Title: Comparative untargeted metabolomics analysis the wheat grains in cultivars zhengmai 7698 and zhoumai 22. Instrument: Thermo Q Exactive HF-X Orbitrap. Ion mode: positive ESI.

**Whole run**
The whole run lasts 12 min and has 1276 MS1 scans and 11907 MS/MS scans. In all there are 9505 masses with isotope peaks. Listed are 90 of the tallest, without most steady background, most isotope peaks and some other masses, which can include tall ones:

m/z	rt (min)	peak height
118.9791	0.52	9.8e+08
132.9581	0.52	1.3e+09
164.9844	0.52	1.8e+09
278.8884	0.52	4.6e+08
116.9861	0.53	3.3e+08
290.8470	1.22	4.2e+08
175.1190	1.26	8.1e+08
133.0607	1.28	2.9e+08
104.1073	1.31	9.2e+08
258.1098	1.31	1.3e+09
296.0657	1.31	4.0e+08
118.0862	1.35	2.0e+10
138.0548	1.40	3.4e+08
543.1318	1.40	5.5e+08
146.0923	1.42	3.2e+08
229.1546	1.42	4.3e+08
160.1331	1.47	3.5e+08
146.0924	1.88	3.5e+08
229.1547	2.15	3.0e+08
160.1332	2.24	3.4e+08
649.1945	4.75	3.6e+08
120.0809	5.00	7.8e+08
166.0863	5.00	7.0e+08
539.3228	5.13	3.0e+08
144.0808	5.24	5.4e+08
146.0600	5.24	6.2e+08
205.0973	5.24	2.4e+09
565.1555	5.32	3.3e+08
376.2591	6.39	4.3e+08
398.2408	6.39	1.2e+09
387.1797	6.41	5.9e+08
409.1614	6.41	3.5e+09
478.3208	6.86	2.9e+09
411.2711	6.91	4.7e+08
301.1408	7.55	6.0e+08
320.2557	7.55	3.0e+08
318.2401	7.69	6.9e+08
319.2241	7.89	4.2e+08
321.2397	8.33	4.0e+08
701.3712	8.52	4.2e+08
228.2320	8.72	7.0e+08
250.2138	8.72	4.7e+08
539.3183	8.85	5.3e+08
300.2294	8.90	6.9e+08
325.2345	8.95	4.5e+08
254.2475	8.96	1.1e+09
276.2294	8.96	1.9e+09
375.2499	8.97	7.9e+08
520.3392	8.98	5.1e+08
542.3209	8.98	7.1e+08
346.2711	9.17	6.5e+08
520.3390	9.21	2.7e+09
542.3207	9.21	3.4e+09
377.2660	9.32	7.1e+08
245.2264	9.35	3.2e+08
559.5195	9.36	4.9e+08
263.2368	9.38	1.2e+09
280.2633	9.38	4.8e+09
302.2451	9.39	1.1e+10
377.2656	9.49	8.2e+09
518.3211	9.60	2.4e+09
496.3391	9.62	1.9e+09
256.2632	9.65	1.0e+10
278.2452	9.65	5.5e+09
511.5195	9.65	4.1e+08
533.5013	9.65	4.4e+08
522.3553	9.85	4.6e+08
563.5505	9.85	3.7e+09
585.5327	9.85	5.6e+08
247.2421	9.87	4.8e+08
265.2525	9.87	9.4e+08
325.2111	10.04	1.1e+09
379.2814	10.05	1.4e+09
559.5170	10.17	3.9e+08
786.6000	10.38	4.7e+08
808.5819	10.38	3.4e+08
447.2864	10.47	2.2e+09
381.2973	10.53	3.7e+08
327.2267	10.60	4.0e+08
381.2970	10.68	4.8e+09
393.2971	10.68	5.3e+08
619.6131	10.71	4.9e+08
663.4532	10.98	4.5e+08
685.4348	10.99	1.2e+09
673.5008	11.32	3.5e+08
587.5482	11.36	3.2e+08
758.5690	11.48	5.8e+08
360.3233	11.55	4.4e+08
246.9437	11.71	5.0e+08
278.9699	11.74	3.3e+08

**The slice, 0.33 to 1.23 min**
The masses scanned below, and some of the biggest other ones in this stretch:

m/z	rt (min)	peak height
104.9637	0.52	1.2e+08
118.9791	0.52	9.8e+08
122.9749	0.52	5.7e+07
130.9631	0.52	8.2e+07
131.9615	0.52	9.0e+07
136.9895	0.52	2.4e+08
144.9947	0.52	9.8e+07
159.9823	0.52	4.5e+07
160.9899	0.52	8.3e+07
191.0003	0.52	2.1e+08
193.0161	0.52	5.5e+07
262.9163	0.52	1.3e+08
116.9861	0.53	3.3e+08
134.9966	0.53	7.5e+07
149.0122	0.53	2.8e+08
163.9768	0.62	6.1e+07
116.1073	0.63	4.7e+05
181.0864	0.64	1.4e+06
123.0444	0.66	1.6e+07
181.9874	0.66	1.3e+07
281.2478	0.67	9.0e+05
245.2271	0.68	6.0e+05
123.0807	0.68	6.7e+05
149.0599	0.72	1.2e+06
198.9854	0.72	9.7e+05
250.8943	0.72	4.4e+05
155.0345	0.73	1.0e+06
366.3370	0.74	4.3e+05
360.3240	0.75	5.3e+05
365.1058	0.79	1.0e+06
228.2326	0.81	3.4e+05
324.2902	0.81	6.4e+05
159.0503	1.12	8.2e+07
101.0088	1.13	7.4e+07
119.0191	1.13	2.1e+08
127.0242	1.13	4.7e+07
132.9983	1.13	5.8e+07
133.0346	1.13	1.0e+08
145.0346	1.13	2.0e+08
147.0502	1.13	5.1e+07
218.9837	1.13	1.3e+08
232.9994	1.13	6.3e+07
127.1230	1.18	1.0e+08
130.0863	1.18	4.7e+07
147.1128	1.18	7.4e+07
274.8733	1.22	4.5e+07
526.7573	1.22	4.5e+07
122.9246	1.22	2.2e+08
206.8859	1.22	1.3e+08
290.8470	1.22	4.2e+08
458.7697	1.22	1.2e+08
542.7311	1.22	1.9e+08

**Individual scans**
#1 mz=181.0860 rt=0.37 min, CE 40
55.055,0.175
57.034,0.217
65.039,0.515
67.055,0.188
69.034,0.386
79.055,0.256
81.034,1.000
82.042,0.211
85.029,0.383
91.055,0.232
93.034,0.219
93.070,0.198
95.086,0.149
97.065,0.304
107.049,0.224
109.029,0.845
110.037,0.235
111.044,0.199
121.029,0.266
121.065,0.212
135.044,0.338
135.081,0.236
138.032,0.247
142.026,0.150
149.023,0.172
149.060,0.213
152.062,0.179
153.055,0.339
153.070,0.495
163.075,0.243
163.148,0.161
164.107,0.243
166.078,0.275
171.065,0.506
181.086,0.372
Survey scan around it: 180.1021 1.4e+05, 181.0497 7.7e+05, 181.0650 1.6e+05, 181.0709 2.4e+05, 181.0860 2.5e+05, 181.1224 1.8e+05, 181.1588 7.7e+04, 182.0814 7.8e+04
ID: Ion formula C10H13O3+; adduct and structure open.
Annotated peaks:
55.055 C4H7+
57.034 C3H5O+
65.039 C5H5+
67.055 C5H7+
69.034 C4H5O+
79.055 C6H7+
81.034 C5H5O+
85.029 C4H5O2+
91.055 C7H7+
93.034 C6H5O+
93.070 C7H9+
95.086 C7H11+
97.065 C6H9O+
107.049 C7H7O+
109.029 C6H5O2+
110.037 C6H6O2+•
111.044 C6H7O2+
121.029 C7H5O2+
121.065 C8H9O+
135.044 C8H7O2+
135.081 C9H11O+
138.032 C7H6O3+•
149.060 C9H9O2+
153.055 C8H9O3+
163.075 C10H11O2+
181.086 precursor

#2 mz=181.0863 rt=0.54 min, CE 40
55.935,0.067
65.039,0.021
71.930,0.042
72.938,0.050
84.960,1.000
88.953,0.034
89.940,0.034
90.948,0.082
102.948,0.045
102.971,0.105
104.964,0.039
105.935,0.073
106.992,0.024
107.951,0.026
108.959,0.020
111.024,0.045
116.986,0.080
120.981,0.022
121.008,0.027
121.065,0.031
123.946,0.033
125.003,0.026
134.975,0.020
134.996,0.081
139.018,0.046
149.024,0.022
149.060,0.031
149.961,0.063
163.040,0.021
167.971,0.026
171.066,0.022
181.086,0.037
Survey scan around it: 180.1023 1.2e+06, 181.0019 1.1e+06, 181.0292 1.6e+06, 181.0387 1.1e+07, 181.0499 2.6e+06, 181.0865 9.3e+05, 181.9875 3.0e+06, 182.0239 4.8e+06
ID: Ion formula probably C10H13O3+. This ion alone may not settle the call. Much of the strong signal is not assigned to this ion. The spectrum may be mixed.

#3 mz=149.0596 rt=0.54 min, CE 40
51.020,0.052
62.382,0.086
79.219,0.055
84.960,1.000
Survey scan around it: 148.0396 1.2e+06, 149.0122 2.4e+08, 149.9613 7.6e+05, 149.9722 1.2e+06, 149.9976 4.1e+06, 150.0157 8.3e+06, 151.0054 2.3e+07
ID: Likely inorganic or metal-containing ion. A better scan would help confirm this. The spectrum may be mixed.

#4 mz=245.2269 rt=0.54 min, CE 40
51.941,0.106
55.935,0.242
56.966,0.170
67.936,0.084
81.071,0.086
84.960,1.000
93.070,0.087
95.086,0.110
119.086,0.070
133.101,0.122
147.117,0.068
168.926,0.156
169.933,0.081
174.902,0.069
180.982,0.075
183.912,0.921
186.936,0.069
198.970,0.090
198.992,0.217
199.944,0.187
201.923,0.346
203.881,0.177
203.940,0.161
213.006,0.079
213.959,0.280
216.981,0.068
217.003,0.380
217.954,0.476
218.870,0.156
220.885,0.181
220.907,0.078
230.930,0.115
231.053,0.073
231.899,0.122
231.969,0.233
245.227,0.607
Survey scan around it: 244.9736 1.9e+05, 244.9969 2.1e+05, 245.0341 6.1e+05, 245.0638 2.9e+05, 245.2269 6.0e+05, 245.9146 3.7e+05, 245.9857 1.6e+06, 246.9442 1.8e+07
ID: Ion formula probably C18H29+. This ion alone may not settle the call. Much of the strong signal is not assigned to this ion. The spectrum may be mixed.

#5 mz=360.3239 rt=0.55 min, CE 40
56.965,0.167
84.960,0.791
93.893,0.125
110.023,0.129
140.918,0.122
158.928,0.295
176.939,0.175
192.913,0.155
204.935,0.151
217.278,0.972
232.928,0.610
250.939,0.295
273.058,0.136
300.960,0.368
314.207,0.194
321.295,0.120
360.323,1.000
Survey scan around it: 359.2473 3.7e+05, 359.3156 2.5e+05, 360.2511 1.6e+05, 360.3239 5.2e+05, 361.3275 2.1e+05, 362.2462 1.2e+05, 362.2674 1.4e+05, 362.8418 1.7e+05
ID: Ion formula C22H43NNaO+; adduct and structure open. This ion alone may not settle the call. Much of the strong signal is not assigned to this ion.

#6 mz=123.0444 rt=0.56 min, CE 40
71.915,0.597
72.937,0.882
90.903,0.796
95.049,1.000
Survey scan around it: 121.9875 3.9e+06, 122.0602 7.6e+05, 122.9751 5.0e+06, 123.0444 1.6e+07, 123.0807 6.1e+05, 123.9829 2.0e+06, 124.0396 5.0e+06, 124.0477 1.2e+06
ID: Ion formula probably C7H7O2+. Much of the strong signal is not assigned to this ion.

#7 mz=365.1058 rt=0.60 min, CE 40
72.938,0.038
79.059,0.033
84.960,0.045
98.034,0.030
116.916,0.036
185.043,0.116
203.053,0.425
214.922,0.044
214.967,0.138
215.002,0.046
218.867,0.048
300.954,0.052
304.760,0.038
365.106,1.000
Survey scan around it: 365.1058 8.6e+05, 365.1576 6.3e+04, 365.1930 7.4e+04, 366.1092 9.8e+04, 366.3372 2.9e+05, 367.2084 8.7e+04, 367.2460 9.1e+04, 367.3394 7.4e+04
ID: C12H22NaO11+; most likely C12H22O11 as [M+Na]+. No structure assigned. Likely class: Organooxygen compounds.
Annotated peaks:
185.043 C6H10NaO5+
203.053 C6H12NaO6+
365.106 precursor

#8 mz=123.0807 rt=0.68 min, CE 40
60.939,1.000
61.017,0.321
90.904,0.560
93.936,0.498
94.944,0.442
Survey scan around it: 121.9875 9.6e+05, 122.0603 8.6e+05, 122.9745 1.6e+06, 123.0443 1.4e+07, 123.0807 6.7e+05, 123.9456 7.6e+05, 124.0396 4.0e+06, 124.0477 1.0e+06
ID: Ion formula probably C8H11O+. May be an in-source fragment. Much of the strong signal is not assigned to this ion. The spectrum may be mixed.

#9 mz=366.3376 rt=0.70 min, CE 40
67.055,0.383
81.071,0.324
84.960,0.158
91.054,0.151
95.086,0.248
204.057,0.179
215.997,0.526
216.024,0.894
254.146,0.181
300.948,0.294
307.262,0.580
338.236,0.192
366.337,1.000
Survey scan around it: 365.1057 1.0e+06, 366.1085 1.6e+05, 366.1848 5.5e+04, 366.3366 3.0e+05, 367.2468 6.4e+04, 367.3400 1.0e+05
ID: C23H44NO2+; most likely C23H44NO2 as [M]+. No structure assigned.

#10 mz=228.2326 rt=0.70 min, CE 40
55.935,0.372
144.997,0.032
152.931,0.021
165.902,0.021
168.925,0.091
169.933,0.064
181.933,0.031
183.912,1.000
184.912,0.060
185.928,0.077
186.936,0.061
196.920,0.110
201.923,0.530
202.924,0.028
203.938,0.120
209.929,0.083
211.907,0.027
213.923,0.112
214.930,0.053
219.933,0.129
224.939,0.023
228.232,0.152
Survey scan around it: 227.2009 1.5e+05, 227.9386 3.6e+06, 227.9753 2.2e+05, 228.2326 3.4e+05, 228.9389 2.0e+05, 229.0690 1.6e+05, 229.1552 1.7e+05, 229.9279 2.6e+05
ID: Likely inorganic or metal-containing ion. The spectrum may be mixed.

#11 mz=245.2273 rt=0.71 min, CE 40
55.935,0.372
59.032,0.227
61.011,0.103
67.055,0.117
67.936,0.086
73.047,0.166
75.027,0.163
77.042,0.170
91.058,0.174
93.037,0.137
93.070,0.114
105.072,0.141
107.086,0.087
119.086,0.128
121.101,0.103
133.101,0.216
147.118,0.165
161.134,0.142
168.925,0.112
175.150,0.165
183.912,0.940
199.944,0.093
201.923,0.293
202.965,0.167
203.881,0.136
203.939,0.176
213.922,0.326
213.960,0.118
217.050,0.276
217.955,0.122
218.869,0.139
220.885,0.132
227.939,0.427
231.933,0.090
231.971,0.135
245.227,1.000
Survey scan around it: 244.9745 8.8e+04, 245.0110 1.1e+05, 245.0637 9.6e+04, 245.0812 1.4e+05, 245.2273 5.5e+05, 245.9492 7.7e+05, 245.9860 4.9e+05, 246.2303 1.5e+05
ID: Ion formula probably C18H29+. This ion alone may not settle the call. Much of the strong signal is not assigned to this ion. The spectrum may be mixed.

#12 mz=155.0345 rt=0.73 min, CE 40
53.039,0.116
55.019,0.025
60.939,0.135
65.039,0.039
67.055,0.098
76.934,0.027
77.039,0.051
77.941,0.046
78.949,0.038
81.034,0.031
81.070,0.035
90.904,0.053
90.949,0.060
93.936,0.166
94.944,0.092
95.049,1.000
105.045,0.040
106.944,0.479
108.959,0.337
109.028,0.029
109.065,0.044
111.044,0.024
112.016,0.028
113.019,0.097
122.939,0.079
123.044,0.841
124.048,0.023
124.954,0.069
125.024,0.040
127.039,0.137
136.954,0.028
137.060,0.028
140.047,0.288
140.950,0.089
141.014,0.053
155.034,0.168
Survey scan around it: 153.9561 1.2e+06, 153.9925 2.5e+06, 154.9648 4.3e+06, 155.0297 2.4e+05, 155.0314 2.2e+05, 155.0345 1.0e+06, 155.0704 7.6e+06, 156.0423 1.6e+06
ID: C7H7O4+; most likely C7H6O4 as [M+H]+. No structure assigned. The spectrum may be mixed.

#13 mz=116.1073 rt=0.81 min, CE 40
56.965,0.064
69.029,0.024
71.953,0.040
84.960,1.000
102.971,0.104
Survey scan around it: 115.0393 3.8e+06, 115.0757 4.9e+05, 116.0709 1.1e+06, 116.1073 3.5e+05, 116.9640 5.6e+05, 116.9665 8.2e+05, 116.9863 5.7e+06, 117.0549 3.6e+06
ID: Ion formula probably C6H14NO+. The call may need more than this one scan. Much of the strong signal is not assigned to this ion. The spectrum may be mixed.

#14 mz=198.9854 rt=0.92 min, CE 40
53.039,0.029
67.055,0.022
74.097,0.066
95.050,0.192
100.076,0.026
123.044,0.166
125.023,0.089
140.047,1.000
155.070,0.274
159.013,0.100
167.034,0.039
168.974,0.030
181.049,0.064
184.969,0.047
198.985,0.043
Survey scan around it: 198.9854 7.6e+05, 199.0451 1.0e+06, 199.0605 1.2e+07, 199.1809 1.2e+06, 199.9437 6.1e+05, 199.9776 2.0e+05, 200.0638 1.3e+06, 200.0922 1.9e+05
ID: No formula scored well. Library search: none. The spectrum may be mixed.

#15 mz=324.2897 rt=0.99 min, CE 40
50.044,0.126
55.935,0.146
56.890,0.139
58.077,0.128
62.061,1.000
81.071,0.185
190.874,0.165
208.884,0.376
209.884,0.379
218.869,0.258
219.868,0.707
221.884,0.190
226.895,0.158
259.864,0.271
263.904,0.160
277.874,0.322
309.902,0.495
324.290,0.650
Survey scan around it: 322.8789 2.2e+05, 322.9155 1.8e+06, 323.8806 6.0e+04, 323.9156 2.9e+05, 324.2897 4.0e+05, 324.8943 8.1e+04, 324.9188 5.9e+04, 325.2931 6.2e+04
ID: Likely the lipid NAE 18:2 (C20H37NO2, [M+H]+). Much of the strong signal is not assigned to this ion. The spectrum may be mixed.

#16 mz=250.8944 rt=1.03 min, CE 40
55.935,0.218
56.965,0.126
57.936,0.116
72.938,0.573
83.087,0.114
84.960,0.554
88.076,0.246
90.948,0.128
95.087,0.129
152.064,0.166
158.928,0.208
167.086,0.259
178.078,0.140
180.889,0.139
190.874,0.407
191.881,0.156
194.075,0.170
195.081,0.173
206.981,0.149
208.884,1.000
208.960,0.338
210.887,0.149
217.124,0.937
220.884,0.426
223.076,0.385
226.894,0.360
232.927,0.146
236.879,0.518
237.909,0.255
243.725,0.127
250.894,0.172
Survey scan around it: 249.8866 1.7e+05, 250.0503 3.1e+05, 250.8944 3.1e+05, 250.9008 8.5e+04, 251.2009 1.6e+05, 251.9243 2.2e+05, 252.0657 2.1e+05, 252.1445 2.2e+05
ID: Likely inorganic or metal-containing ion. The spectrum may be mixed.

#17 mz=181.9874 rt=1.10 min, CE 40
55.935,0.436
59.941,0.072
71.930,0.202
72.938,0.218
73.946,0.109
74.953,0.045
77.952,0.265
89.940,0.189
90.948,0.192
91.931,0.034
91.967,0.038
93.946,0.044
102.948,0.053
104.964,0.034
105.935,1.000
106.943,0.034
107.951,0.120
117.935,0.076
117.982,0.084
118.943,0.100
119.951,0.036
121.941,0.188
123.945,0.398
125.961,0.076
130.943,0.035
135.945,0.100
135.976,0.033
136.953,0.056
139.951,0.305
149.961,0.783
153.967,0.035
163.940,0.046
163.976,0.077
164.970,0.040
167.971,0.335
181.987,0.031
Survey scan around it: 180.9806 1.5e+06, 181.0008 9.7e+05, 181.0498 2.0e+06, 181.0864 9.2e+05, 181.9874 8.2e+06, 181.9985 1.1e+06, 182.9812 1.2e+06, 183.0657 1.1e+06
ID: Likely inorganic or metal-containing ion.

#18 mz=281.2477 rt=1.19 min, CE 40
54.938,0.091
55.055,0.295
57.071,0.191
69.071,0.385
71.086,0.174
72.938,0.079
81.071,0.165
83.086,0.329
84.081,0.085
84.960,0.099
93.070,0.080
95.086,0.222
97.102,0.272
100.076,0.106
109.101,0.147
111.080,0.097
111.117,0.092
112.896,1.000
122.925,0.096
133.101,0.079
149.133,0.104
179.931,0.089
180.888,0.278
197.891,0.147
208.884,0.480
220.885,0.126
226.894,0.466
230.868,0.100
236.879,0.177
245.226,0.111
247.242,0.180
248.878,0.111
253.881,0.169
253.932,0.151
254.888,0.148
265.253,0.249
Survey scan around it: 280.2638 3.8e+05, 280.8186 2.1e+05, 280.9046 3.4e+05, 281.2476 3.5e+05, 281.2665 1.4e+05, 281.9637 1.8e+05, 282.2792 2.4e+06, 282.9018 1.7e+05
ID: Ion formula probably C18H33O2+. The call may need more than this one scan. Much of the strong signal is not assigned to this ion. The spectrum may be mixed.

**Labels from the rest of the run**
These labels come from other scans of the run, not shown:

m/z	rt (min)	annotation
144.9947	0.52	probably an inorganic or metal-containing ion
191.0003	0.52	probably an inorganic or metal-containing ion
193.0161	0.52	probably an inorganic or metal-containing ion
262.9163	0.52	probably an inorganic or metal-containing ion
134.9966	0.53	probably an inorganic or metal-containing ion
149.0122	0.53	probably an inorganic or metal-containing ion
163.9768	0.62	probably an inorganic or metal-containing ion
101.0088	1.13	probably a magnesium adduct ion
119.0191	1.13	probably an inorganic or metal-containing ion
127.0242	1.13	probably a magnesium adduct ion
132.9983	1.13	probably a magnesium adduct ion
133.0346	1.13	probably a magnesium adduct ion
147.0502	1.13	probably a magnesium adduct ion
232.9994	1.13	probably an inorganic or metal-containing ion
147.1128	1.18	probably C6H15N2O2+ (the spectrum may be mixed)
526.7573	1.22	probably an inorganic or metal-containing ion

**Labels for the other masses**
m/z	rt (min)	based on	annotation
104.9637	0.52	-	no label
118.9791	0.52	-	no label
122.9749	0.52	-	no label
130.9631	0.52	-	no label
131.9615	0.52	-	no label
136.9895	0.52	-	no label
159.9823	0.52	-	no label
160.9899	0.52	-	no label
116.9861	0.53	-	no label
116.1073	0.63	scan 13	tentatively C6H14NO+ (the spectrum may be mixed)
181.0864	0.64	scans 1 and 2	C10H13O3+
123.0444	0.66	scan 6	tentatively C7H7O2+ (the spectrum may be mixed)
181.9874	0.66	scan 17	probably an inorganic or metal-containing ion
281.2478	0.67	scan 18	tentatively C18H33O2+ (the spectrum may be mixed)
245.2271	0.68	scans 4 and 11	tentatively C18H29+ (the spectrum may be mixed)
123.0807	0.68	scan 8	tentatively C8H11O+ (the spectrum may be mixed)
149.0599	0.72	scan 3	probably an inorganic or metal-containing ion
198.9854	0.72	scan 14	no label
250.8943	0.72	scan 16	probably an inorganic or metal-containing ion
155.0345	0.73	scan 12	probably C7H6O4 [M+H]+ (the spectrum may be mixed)
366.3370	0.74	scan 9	probably C23H44NO2 [M]+
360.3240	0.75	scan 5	probably C22H43NNaO+ (the spectrum may be mixed)
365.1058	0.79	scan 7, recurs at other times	probably C12H22O11 [M+Na]+ (perhaps background, or a peak's tail)
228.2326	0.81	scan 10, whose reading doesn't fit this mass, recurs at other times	no label (perhaps background, or a peak's tail)
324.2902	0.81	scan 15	likely NAE 18:2, C20H37NO2 [M+H]+ (the spectrum may be mixed)
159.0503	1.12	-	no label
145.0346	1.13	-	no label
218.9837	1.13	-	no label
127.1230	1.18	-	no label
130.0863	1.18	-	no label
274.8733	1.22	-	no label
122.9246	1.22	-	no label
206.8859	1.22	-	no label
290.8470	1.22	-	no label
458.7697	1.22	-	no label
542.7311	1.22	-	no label